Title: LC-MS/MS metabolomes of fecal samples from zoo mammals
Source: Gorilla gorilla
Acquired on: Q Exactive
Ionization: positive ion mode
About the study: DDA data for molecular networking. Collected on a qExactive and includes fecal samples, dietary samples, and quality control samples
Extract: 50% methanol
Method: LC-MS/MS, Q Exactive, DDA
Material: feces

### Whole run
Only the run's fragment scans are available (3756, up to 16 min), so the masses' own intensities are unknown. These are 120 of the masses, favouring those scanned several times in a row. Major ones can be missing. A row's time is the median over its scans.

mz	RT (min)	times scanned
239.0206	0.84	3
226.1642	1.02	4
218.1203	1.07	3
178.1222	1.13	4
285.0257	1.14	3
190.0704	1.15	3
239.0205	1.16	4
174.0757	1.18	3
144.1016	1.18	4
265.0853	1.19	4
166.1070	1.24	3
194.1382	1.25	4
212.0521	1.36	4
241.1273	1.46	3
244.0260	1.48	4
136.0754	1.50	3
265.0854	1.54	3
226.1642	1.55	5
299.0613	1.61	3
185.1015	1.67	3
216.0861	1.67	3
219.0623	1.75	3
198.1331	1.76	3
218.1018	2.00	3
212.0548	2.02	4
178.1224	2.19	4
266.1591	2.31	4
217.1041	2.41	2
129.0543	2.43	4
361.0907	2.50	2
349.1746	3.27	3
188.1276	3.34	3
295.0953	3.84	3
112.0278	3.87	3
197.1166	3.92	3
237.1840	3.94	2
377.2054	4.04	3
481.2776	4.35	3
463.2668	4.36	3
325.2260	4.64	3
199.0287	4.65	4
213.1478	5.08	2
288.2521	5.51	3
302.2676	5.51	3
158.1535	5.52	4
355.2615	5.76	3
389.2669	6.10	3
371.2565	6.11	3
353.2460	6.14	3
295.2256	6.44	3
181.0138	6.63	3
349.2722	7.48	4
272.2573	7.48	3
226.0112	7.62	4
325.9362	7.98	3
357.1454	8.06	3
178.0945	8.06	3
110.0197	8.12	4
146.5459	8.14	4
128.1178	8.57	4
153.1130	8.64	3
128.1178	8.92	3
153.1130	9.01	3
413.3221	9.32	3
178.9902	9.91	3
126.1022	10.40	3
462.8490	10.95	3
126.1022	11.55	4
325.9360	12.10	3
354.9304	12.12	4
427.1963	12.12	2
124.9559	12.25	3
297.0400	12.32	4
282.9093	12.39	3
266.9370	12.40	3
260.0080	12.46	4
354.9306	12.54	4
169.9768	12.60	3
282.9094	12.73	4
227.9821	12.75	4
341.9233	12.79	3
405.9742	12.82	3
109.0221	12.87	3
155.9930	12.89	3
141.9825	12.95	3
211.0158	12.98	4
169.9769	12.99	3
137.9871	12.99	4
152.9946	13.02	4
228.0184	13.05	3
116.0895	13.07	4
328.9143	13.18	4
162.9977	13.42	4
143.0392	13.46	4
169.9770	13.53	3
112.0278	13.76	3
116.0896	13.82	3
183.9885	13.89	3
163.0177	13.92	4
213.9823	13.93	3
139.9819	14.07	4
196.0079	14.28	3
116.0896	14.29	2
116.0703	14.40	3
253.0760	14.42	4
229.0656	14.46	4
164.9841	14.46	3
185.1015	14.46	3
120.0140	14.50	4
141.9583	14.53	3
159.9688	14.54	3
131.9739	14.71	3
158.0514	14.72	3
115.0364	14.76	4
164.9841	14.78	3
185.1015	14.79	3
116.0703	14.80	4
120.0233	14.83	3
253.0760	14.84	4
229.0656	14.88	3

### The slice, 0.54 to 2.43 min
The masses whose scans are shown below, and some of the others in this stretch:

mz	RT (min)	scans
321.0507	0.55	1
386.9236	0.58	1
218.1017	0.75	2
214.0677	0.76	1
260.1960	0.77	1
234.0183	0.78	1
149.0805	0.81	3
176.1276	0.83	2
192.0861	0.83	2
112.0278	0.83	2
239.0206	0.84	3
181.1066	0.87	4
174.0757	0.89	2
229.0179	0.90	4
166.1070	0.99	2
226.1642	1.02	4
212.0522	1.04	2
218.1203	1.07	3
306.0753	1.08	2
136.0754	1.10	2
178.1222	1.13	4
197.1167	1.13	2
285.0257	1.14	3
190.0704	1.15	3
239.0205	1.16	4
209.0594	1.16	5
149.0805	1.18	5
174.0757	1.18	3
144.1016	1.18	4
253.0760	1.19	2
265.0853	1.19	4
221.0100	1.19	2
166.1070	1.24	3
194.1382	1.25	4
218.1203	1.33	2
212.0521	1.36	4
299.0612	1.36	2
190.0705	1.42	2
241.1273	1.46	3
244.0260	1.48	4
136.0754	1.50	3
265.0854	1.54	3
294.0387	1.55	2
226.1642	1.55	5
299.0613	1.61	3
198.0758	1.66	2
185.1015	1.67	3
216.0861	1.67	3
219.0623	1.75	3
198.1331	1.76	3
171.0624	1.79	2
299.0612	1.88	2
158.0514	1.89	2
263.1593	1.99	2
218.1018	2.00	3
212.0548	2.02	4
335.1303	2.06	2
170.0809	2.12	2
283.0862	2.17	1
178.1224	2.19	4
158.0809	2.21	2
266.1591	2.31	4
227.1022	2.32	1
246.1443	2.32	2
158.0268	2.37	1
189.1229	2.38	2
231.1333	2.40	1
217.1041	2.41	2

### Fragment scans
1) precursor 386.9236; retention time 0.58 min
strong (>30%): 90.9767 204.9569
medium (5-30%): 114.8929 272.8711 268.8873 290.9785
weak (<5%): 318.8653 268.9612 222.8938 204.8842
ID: Likely inorganic or metal-containing ion.

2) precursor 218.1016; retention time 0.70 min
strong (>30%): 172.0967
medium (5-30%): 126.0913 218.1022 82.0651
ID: Likely formula C9H15NO5 ([M+H]+, ion C9H16NO5+). Class: Carboxylic acids and derivatives.
Peaks:
- 82.0651 C5H8N+ loss of C4H8O5
- 126.0913 C7H12NO+ loss of C2H4O4
- 172.0967 C8H14NO3+ loss of CH2O2
- 218.1022 C9H16NO5+ (precursor)

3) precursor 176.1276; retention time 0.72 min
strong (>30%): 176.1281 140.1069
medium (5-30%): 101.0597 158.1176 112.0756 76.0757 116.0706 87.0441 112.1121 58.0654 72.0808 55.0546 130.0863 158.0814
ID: Likely formula C8H17NO3 ([M+H]+, ion C8H18NO3+).
Possible structures for C8H17NO3 [M+H]+ (probability):
- 5-(3-hydroxypropylamino)pentanoic acid, O=C(O)CCCCNCCCO 0.26
- not listed 0.74
Peaks:
- 55.0546 C4H7+ loss of C4H11NO3
- 58.0654 C3H8N+ loss of C5H10O3
- 72.0808 C4H10N+ loss of C4H8O3
- 76.0757 C3H10NO+ loss of C5H8O2
- 87.0441 C4H7O2+ loss of C4H11NO
- 101.0597 C5H9O2+ loss of C3H9NO
- 112.0756 C6H10NO+
- 112.1121 C7H14N+ loss of CH2O2 + H2O
- 116.0706 C5H10NO2+ loss of C3H8O
- 130.0863 C6H12NO2+ loss of C2H6O
- 140.1069 C8H14NO+ loss of 2 H2O
- 158.1176 C8H16NO2+ loss of H2O
- 176.1281 C8H18NO3+ (precursor)

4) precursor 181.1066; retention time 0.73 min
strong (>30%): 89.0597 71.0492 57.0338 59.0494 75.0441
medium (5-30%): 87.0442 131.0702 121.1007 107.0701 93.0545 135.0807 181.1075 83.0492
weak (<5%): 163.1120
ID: Likely formula C7H16O5 ([M+H]+, ion C7H17O5+).
Possible structures for C7H16O5 [M+H]+ (probability):
- 3-(2-hydroxy-3-methoxypropoxy)propane-1,2-diol, COCC(O)COCC(O)CO 0.07
- 3-[(2S)-3-hydroxy-2-methoxypropoxy]propane-1,2-diol, COC(CO)COCC(O)CO 0.04
- not listed 0.89
Peaks:
- 57.0338 C3H5O+
- 59.0494 C3H7O+ loss of C4H10O4
- 71.0492 C4H7O+
- 75.0441 C3H7O2+ loss of C4H10O3
- 83.0492 C5H7O+
- 87.0442 C4H7O2+
- 89.0597 C4H9O2+ loss of C3H8O3
- 93.0545 C3H9O3+ loss of C4H8O2
- 107.0701 C4H11O3+ loss of C3H6O2
- 131.0702 C6H11O3+
- 181.1075 C7H17O5+ (precursor)

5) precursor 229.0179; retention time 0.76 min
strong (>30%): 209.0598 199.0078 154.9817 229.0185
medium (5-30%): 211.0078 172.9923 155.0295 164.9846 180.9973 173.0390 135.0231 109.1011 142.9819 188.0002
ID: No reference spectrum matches. No formula scored well. Neutral losses: H2O to 211.0078, CH2O to 199.0078.

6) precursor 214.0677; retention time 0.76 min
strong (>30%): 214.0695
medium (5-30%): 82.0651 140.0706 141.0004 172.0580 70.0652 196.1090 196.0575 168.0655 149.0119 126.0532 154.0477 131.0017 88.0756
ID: Ion formula probably C7H13NNaO5+.
Peaks:
- 70.0652 C4H8N+ loss of C3H5NaO5
- 82.0651 C5H8N+ loss of C2H5NaO5
- 88.0756 C4H10NO+ loss of C3H3NaO4
- 126.0532 C4H9NNaO2+ loss of C3H4O3
- 140.0706 C7H10NO2+
- 154.0477 C5H9NNaO3+ loss of C2H4O2
- 172.0580 C5H11NNaO4+ loss of C2H2O
- 196.0575 C7H11NNaO4+ loss of H2O
- 214.0695 C7H13NNaO5+ (precursor)

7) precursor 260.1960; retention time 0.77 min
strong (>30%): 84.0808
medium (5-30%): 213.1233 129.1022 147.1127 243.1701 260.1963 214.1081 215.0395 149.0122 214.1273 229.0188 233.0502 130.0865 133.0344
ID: Tentatively H-Lys-Leu-OH, CC(C)CC(NC(=O)C(N)CCCCN)C(=O)O or a related isomer (C12H25N3O3, [M+H]+).
Possible structures for C12H25N3O3 [M+H]+ (probability):
- H-Lys-Leu-OH, CC(C)CC(NC(=O)C(N)CCCCN)C(=O)O 0.23
- 2-[[(2S)-2,6-diaminohexanoyl]amino]hexanoic acid, CCCCC(NC(=O)C(N)CCCCN)C(=O)O 0.05
- Lysyl-Isoleucine, CCC(C)C(NC(=O)C(N)CCCCN)C(=O)O 0.04
- not listed 0.68
Peaks:
- 84.0808 C5H10N+ loss of C7H16N2O3
- 129.1022 C6H13N2O+ loss of C6H13NO2
- 130.0865 C6H12NO2+ loss of C6H14N2O
- 147.1127 C6H15N2O2+ loss of C6H11NO
- 243.1701 C12H23N2O3+ loss of NH3
- 260.1963 C12H26N3O3+ (precursor)

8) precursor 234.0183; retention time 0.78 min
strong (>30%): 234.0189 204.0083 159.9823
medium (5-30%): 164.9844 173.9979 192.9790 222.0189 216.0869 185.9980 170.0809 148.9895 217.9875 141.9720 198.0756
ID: Reads as iron adduct ion (FeC7H14O5+).

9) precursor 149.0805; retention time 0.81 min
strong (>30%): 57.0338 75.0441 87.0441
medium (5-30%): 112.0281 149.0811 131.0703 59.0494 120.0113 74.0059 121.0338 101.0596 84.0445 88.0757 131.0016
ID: Ion formula C6H13O4+; adduct and structure open.
Peaks:
- 57.0338 C3H5O+ loss of C3H8O3
- 59.0494 C3H7O+ loss of C3H6O3
- 75.0441 C3H7O2+ loss of C3H6O2
- 87.0441 C4H7O2+ loss of C2H6O2
- 101.0596 C5H9O2+ loss of CH4O2
- 131.0703 C6H11O3+ loss of H2O
- 149.0811 C6H13O4+ (precursor)

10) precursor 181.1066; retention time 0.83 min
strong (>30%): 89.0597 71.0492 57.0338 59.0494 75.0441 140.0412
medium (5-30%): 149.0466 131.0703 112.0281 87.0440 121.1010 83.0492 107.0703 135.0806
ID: Likely formula C7H16O5 ([M+H]+, ion C7H17O5+).
Possible structures for C7H16O5 [M+H]+ (probability):
- 3-(2-hydroxy-3-methoxypropoxy)propane-1,2-diol, COCC(O)COCC(O)CO 0.11
- 3-[(2S)-3-hydroxy-2-methoxypropoxy]propane-1,2-diol, COC(CO)COCC(O)CO 0.08
- COCC(CO)OC(CO)CO (in silico) 0.03
- not listed 0.78
Peaks:
- 57.0338 C3H5O+
- 59.0494 C3H7O+ loss of C4H10O4
- 71.0492 C4H7O+
- 75.0441 C3H7O2+ loss of C4H10O3
- 83.0492 C5H7O+
- 87.0440 C4H7O2+
- 89.0597 C4H9O2+ loss of C3H8O3
- 107.0703 C4H11O3+ loss of C3H6O2
- 131.0703 C6H11O3+

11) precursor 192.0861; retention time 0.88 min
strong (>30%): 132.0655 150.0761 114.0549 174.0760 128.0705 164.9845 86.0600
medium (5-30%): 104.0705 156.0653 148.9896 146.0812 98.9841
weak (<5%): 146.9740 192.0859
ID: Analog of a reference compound (CC(=O)OCC(NC(C)C(=O)O)C(=O)O); mass difference -27.9949, -CO. So [M+H]+ of C7H13NO5. The formula is firmer than the structure.
Peaks:
- 86.0600 C4H8NO+ loss of C3H6O4
- 104.0705 C4H10NO2+ loss of C3H4O3
- 114.0549 C5H8NO2+ loss of C2H6O3
- 128.0705 C6H10NO2+ loss of CH2O2 + H2O
- 132.0655 C5H10NO3+ loss of C2H4O2
- 146.0812 C6H12NO3+ loss of CH2O2
- 150.0761 C5H12NO4+ loss of C2H2O
- 174.0760 C7H12NO4+ loss of H2O
- 192.0859 C7H14NO5+ (precursor)

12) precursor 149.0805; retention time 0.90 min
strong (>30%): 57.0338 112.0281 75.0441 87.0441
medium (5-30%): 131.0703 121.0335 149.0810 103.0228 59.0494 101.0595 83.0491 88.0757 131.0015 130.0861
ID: Ion formula C6H13O4+; adduct and structure open.
Peaks:
- 57.0338 C3H5O+ loss of C3H8O3
- 59.0494 C3H7O+ loss of C3H6O3
- 75.0441 C3H7O2+ loss of C3H6O2
- 83.0491 C5H7O+
- 87.0441 C4H7O2+ loss of C2H6O2
- 101.0595 C5H9O2+ loss of CH4O2
- 131.0703 C6H11O3+ loss of H2O
- 149.0810 C6H13O4+ (precursor)

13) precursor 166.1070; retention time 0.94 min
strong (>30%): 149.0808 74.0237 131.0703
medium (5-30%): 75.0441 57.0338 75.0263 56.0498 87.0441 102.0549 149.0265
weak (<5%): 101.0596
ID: Ion formula C6H16NO4+; adduct and structure open.
Peaks:
- 57.0338 C3H5O+
- 75.0441 C3H7O2+ loss of C3H9NO2
- 87.0441 C4H7O2+
- 101.0596 C5H9O2+
- 131.0703 C6H11O3+ loss of H2O + NH3
- 149.0808 C6H13O4+ loss of NH3

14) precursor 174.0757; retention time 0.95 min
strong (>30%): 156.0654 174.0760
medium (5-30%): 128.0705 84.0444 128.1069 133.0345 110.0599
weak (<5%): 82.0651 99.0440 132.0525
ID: Appears at about the same time as scan 11, and together they fit one molecule, C7H13NO5, as [M+H]+ there and [M+H-H2O]+ here. The ion is then C7H12NO4+.
Possible structures for C7H11NO4 [M+H]+ (probability):
- 1-(2-hydroxyethyl)-5-oxopyrrolidine-2-carboxylic acid, O=C(O)C1CCC(=O)N1CCO 0.17
- 4-amino-5,6-dioxoheptanoic acid, CC(=O)C(=O)C(N)CCC(=O)O 0.04
- CC(=O)C(=O)NCCCC(=O)O (in silico) 0.03
- not listed 0.76
Peaks:
- 84.0444 C4H6NO+ loss of C3H6O3
- 110.0599 C6H8NO+ loss of CH2O2 + H2O
- 128.0705 C6H10NO2+ loss of CH2O2
- 156.0654 C7H10NO3+ loss of H2O
- 174.0760 C7H12NO4+ (precursor)

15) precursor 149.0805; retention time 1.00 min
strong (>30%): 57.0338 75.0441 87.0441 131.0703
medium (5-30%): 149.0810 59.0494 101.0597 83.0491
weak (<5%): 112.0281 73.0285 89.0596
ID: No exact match. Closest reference: Ethylene glycol diglycidyl ether, C(COCC1CO1)OCC1CO1 ([M+H]+ 175.0965), shifted by -26.0157 (-C2H2). That gives C6H12O4 ([M+H]+). Reads as C2H2 fewer. The link is tentative.
Peaks:
- 57.0338 C3H5O+ loss of C3H8O3
- 59.0494 C3H7O+ loss of C3H6O3
- 73.0285 C3H5O2+ loss of C3H8O2
- 75.0441 C3H7O2+ loss of C3H6O2
- 83.0491 C5H7O+
- 87.0441 C4H7O2+ loss of C2H6O2
- 89.0596 C4H9O2+ loss of C2H4O2
- 101.0597 C5H9O2+ loss of CH4O2
- 131.0703 C6H11O3+ loss of H2O
- 149.0810 C6H13O4+ (precursor)

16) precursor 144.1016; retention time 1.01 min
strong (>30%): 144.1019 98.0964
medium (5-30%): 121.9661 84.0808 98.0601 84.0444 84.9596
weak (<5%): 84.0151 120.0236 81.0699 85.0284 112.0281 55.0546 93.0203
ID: Ion formula C7H14NO2+; adduct and structure open.
Peaks:
- 55.0546 C4H7+ loss of C3H7NO2
- 81.0699 C6H9+ loss of CH5NO2
- 84.0444 C4H6NO+ loss of C3H8O
- 84.0808 C5H10N+ loss of C2H4O2
- 85.0284 C4H5O2+ loss of C3H9N
- 98.0601 C5H8NO+ loss of C2H6O
- 98.0964 C6H12N+ loss of CH2O2
- 144.1019 C7H14NO2+ (precursor)

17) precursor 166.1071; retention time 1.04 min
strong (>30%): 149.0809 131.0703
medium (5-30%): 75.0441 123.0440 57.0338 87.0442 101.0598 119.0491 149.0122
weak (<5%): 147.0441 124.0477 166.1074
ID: Likely formula C6H12O4 ([M+NH4]+, ion C6H16NO4+).
Possible structures for C6H12O4 [M+NH4]+ (probability):
- Glycerol 1-propanoate, CCC(=O)OCC(O)CO 0.12
- 3-(oxiran-2-ylmethoxy)propane-1,2-diol, OCC(O)COCC1CO1 0.11
- 2-(2-hydroxyethyl)-1,3-dioxan-5-ol, OCCC1OCC(O)CO1 0.07
- [5-(hydroxymethyl)-1,4-dioxan-2-yl]methanol, OCC1COC(CO)CO1 0.05
- not listed 0.65
Peaks:
- 57.0338 C3H5O+
- 75.0441 C3H7O2+ loss of C3H9NO2
- 87.0442 C4H7O2+
- 101.0598 C5H9O2+
- 131.0703 C6H11O3+ loss of H2O + NH3
- 149.0809 C6H13O4+ loss of NH3
- 166.1074 C6H16NO4+ (precursor)

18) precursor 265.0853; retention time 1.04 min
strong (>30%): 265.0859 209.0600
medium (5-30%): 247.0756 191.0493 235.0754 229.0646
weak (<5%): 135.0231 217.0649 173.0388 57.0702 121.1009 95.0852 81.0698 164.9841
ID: The ion is best explained as C17H13O3+.
Peaks:
- 209.0600 C14H9O2+ loss of C3H4O
- 217.0649 C16H9O+ loss of CH4O2
- 229.0646 C17H9O+ loss of 2 H2O
- 235.0754 C16H11O2+ loss of CH2O
- 247.0756 C17H11O2+ loss of H2O
- 265.0859 C17H13O3+ (precursor)

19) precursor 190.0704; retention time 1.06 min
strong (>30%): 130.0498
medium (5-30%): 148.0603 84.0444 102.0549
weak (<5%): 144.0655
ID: Putatively N-acetyl-dl-glutamic acid (C7H11NO5, [M+H]+): CC(O)=NC(CCC(=O)O)C(=O)O. Compound class: Organic acids and derivatives / Carboxylic acids and derivatives.
Peaks:
- 84.0444 C4H6NO+ loss of C3H6O4
- 102.0549 C4H8NO2+ loss of C3H4O3
- 130.0498 C5H8NO3+ from *CC(N=C(C)O)C(=O)O
- 144.0655 C6H10NO3+ loss of CH2O2
- 148.0603 C5H10NO4+ loss of C2H2O

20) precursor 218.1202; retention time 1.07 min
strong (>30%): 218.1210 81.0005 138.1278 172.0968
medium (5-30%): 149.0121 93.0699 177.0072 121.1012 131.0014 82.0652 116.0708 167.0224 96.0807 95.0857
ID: Likely formula C10H19NO2S ([M+H]+, ion C10H20NO2S+). Class: Sulfonyls.
Possible structures for C10H19NO2S [M+H]+ (probability):
- 9-methylsulfonylnonanenitrile, CS(=O)(=O)CCCCCCCCC#N 0.46
- not listed 0.54
Peaks:
- 81.0005 CH5O2S+ loss of C9H15N
- 82.0652 C5H8N+ loss of C5H12O2S
- 93.0699 C7H9+
- 95.0857 C7H11+ loss of C3H9NO2S
- 96.0807 C6H10N+ loss of C4H10O2S
- 116.0708 C5H10NO2+ loss of C5H10S
- 121.1012 C9H13+
- 138.1278 C9H16N+ loss of CH4O2S
- 218.1210 C10H20NO2S+ (precursor)

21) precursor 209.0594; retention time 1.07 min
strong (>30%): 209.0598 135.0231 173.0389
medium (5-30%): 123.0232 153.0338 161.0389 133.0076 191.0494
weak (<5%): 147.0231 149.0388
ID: Precursor ion composition C14H9O2+; no structure assigned.

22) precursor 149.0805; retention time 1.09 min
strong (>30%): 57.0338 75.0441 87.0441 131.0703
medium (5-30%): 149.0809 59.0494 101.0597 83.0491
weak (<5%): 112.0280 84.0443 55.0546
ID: Level 3: related to the [M+H]+ ion of Ethylene glycol diglycidyl ether, C(COCC1CO1)OCC1CO1, with -C2H2 (-26.0157 Da). So [M+H]+ of C6H12O4. Suggests C2H2 fewer. The scaffold is a hypothesis.
Peaks:
- 55.0546 C4H7+ loss of C2H6O4
- 57.0338 C3H5O+ loss of C3H8O3
- 59.0494 C3H7O+ loss of C3H6O3
- 75.0441 C3H7O2+ loss of C3H6O2
- 83.0491 C5H7O+
- 87.0441 C4H7O2+ loss of C2H6O2
- 101.0597 C5H9O2+ loss of CH4O2
- 131.0703 C6H11O3+ loss of H2O
- 149.0809 C6H13O4+ (precursor)

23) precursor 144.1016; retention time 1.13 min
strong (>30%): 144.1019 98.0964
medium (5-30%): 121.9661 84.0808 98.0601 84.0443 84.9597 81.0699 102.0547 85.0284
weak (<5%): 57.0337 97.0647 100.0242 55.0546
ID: Ion formula C7H14NO2+; adduct and structure open.
Peaks:
- 55.0546 C4H7+ loss of C3H7NO2
- 57.0337 C3H5O+ loss of C4H9NO
- 81.0699 C6H9+ loss of CH5NO2
- 84.0443 C4H6NO+ loss of C3H8O
- 84.0808 C5H10N+ loss of C2H4O2
- 85.0284 C4H5O2+ loss of C3H9N
- 97.0647 C6H9O+ loss of CH5NO
- 98.0601 C5H8NO+ loss of C2H6O
- 98.0964 C6H12N+ loss of CH2O2
- 102.0547 C4H8NO2+ loss of C3H6
- 144.1019 C7H14NO2+ (precursor)

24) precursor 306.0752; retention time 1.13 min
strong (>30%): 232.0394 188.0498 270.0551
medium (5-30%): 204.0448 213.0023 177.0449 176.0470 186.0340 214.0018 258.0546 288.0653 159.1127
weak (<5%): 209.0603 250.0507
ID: Formula C18H11NO4 ([M+H]+), rings plus double bonds: 14. No structure assigned.
Peaks:
- 176.0470 C10H8O3+•
- 209.0603 C14H9O2+ loss of C4H3NO2
- 250.0507 C15H8NO3+ loss of C3H4O
- 288.0653 C18H10NO3+ loss of H2O

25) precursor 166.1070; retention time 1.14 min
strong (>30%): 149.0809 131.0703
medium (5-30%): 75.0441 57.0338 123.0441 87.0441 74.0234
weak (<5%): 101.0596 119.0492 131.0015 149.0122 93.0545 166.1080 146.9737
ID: Likely formula C6H12O4 ([M+NH4]+, ion C6H16NO4+).
Possible structures for C6H12O4 [M+NH4]+ (probability):
- Glycerol 1-propanoate, CCC(=O)OCC(O)CO 0.12
- 3-(oxiran-2-ylmethoxy)propane-1,2-diol, OCC(O)COCC1CO1 0.11
- 2-(2-hydroxyethyl)-1,3-dioxan-5-ol, OCCC1OCC(O)CO1 0.07
- [5-(hydroxymethyl)-1,4-dioxan-2-yl]methanol, OCC1COC(CO)CO1 0.05
- not listed 0.65
Peaks:
- 57.0338 C3H5O+
- 75.0441 C3H7O2+ loss of C3H9NO2
- 87.0441 C4H7O2+
- 101.0596 C5H9O2+
- 131.0703 C6H11O3+ loss of H2O + NH3
- 149.0809 C6H13O4+ loss of NH3
- 166.1080 C6H16NO4+ (precursor)

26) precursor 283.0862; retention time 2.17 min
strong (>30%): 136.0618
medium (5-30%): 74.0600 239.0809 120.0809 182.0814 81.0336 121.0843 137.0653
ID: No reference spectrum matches. No formula scored well. By mass alone: 120.0809 C8H10N+, 81.0336 C5H5O+, 74.0600 C3H8NO+.

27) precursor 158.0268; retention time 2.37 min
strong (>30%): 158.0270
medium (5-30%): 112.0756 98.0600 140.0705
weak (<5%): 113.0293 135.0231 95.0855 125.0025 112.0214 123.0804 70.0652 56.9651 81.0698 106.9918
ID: Ion formula probably C6H8NO2S+.

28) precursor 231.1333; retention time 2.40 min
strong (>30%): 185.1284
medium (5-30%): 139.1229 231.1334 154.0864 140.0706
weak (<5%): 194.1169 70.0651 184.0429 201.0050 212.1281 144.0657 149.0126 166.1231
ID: [M+H]+ of C10H18N2O4; best candidate, uncertain: CC(C)C(NN1CCCC1C(=O)O)C(=O)O.
Possible structures for C10H18N2O4 [M+H]+ (probability):
- CC(C)C(NN1CCCC1C(=O)O)C(=O)O 0.65
- 2-(1-carboxybutyldiazenyl)pentanoic acid, CCCC(N=NC(CCC)C(=O)O)C(=O)O 0.06
- not listed 0.29
Peaks:
- 139.1229 C8H15N2+ loss of C2H4O4
- 140.0706 C7H10NO2+ loss of C3H9NO2
- 154.0864 C8H12NO2+ loss of C2H7NO2
- 185.1284 C9H17N2O2+ loss of CH2O2
- 231.1334 C10H19N2O4+ (precursor)

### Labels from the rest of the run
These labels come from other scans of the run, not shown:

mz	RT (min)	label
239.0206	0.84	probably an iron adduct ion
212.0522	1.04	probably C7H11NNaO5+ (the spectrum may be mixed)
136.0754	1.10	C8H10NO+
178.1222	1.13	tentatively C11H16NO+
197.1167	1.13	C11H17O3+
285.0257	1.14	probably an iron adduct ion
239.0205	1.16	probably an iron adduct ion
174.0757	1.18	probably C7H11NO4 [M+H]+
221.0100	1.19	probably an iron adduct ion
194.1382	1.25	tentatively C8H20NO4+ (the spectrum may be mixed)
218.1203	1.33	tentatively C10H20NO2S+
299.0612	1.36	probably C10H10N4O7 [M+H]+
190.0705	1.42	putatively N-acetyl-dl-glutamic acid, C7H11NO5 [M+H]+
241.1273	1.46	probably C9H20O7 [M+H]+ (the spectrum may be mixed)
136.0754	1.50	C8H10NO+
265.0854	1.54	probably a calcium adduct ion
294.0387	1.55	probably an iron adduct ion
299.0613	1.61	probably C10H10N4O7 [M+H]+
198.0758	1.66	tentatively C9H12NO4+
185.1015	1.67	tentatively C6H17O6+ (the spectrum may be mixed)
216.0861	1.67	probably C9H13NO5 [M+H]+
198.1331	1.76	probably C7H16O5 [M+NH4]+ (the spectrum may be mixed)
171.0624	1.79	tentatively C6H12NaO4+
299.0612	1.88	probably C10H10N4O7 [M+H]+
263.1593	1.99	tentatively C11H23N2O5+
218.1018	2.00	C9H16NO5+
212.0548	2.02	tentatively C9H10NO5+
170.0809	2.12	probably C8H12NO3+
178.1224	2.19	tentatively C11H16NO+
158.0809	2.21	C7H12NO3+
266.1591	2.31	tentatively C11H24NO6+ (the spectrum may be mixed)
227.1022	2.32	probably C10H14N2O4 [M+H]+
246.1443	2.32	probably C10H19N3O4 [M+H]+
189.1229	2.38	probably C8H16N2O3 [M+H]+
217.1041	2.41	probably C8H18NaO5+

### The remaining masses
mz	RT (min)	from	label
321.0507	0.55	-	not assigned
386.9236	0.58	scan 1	probably an inorganic or metal-containing ion
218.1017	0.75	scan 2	probably C9H15NO5 [M+H]+
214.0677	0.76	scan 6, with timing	probably [M+Na]+ of the molecule that gives 192.0861 (C7H13NO5)
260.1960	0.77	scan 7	tentatively H-Lys-Leu-OH or an isomer, C12H25N3O3 [M+H]+
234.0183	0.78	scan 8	probably an iron adduct ion
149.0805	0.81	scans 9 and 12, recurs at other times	C6H13O4+ (perhaps background, or a peak's tail)
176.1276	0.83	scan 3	probably C8H17NO3 [M+H]+
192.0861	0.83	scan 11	probably C7H13NO5 [M+H]+
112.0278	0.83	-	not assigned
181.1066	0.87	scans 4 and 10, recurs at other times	probably C7H16O5 [M+H]+ (perhaps background, or a peak's tail)
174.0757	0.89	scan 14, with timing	probably [M+H-H2O]+ of the molecule that gives 192.0861 (C7H13NO5)
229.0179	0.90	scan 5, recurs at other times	not assigned (perhaps background, or a peak's tail)
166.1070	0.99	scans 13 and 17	probably C6H12O4 [M+NH4]+
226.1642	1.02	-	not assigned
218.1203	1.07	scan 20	probably C10H19NO2S [M+H]+
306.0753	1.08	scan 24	probably C18H11NO4 [M+H]+
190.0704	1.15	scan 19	putatively N-acetyl-dl-glutamic acid, C7H11NO5 [M+H]+
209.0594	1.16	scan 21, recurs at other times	C14H9O2+ (perhaps background, or a peak's tail)
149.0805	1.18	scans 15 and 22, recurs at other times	probably C6H12O4 [M+H]+ (perhaps background, or a peak's tail)
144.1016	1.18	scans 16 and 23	C7H14NO2+
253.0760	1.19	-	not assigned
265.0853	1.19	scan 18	C17H13O3+
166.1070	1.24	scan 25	probably C6H12O4 [M+NH4]+
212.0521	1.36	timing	probably [M+Na]+ of the molecule that gives 190.0705 (putatively N-acetyl-dl-glutamic acid)
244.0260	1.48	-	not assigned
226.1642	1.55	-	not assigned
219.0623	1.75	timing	probably [M+K]+ of the molecule that gives 198.1331 (C7H16O5)
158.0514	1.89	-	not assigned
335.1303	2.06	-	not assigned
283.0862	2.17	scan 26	not assigned
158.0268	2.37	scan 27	tentatively C6H8NO2S+
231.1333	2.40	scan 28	tentatively CC(C)C(NN1CCCC1C(=O)O)C(=O)O, C10H18N2O4 [M+H]+

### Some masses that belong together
- At 0.83 min, 3 masses probably come from one molecule, C7H13NO5: 192.0861 [M+H]+, 214.0677 [M+Na]+ and 174.0757 [M+H-H2O]+.
- At 1.42 min, 2 masses probably come from one molecule, putatively N-acetyl-dl-glutamic acid (C7H11NO5): 190.0705 [M+H]+ and 212.0521 [M+Na]+.
- At 1.76 min, 2 masses probably come from one molecule, C7H16O5: 198.1331 [M+NH4]+ and 219.0623 [M+K]+.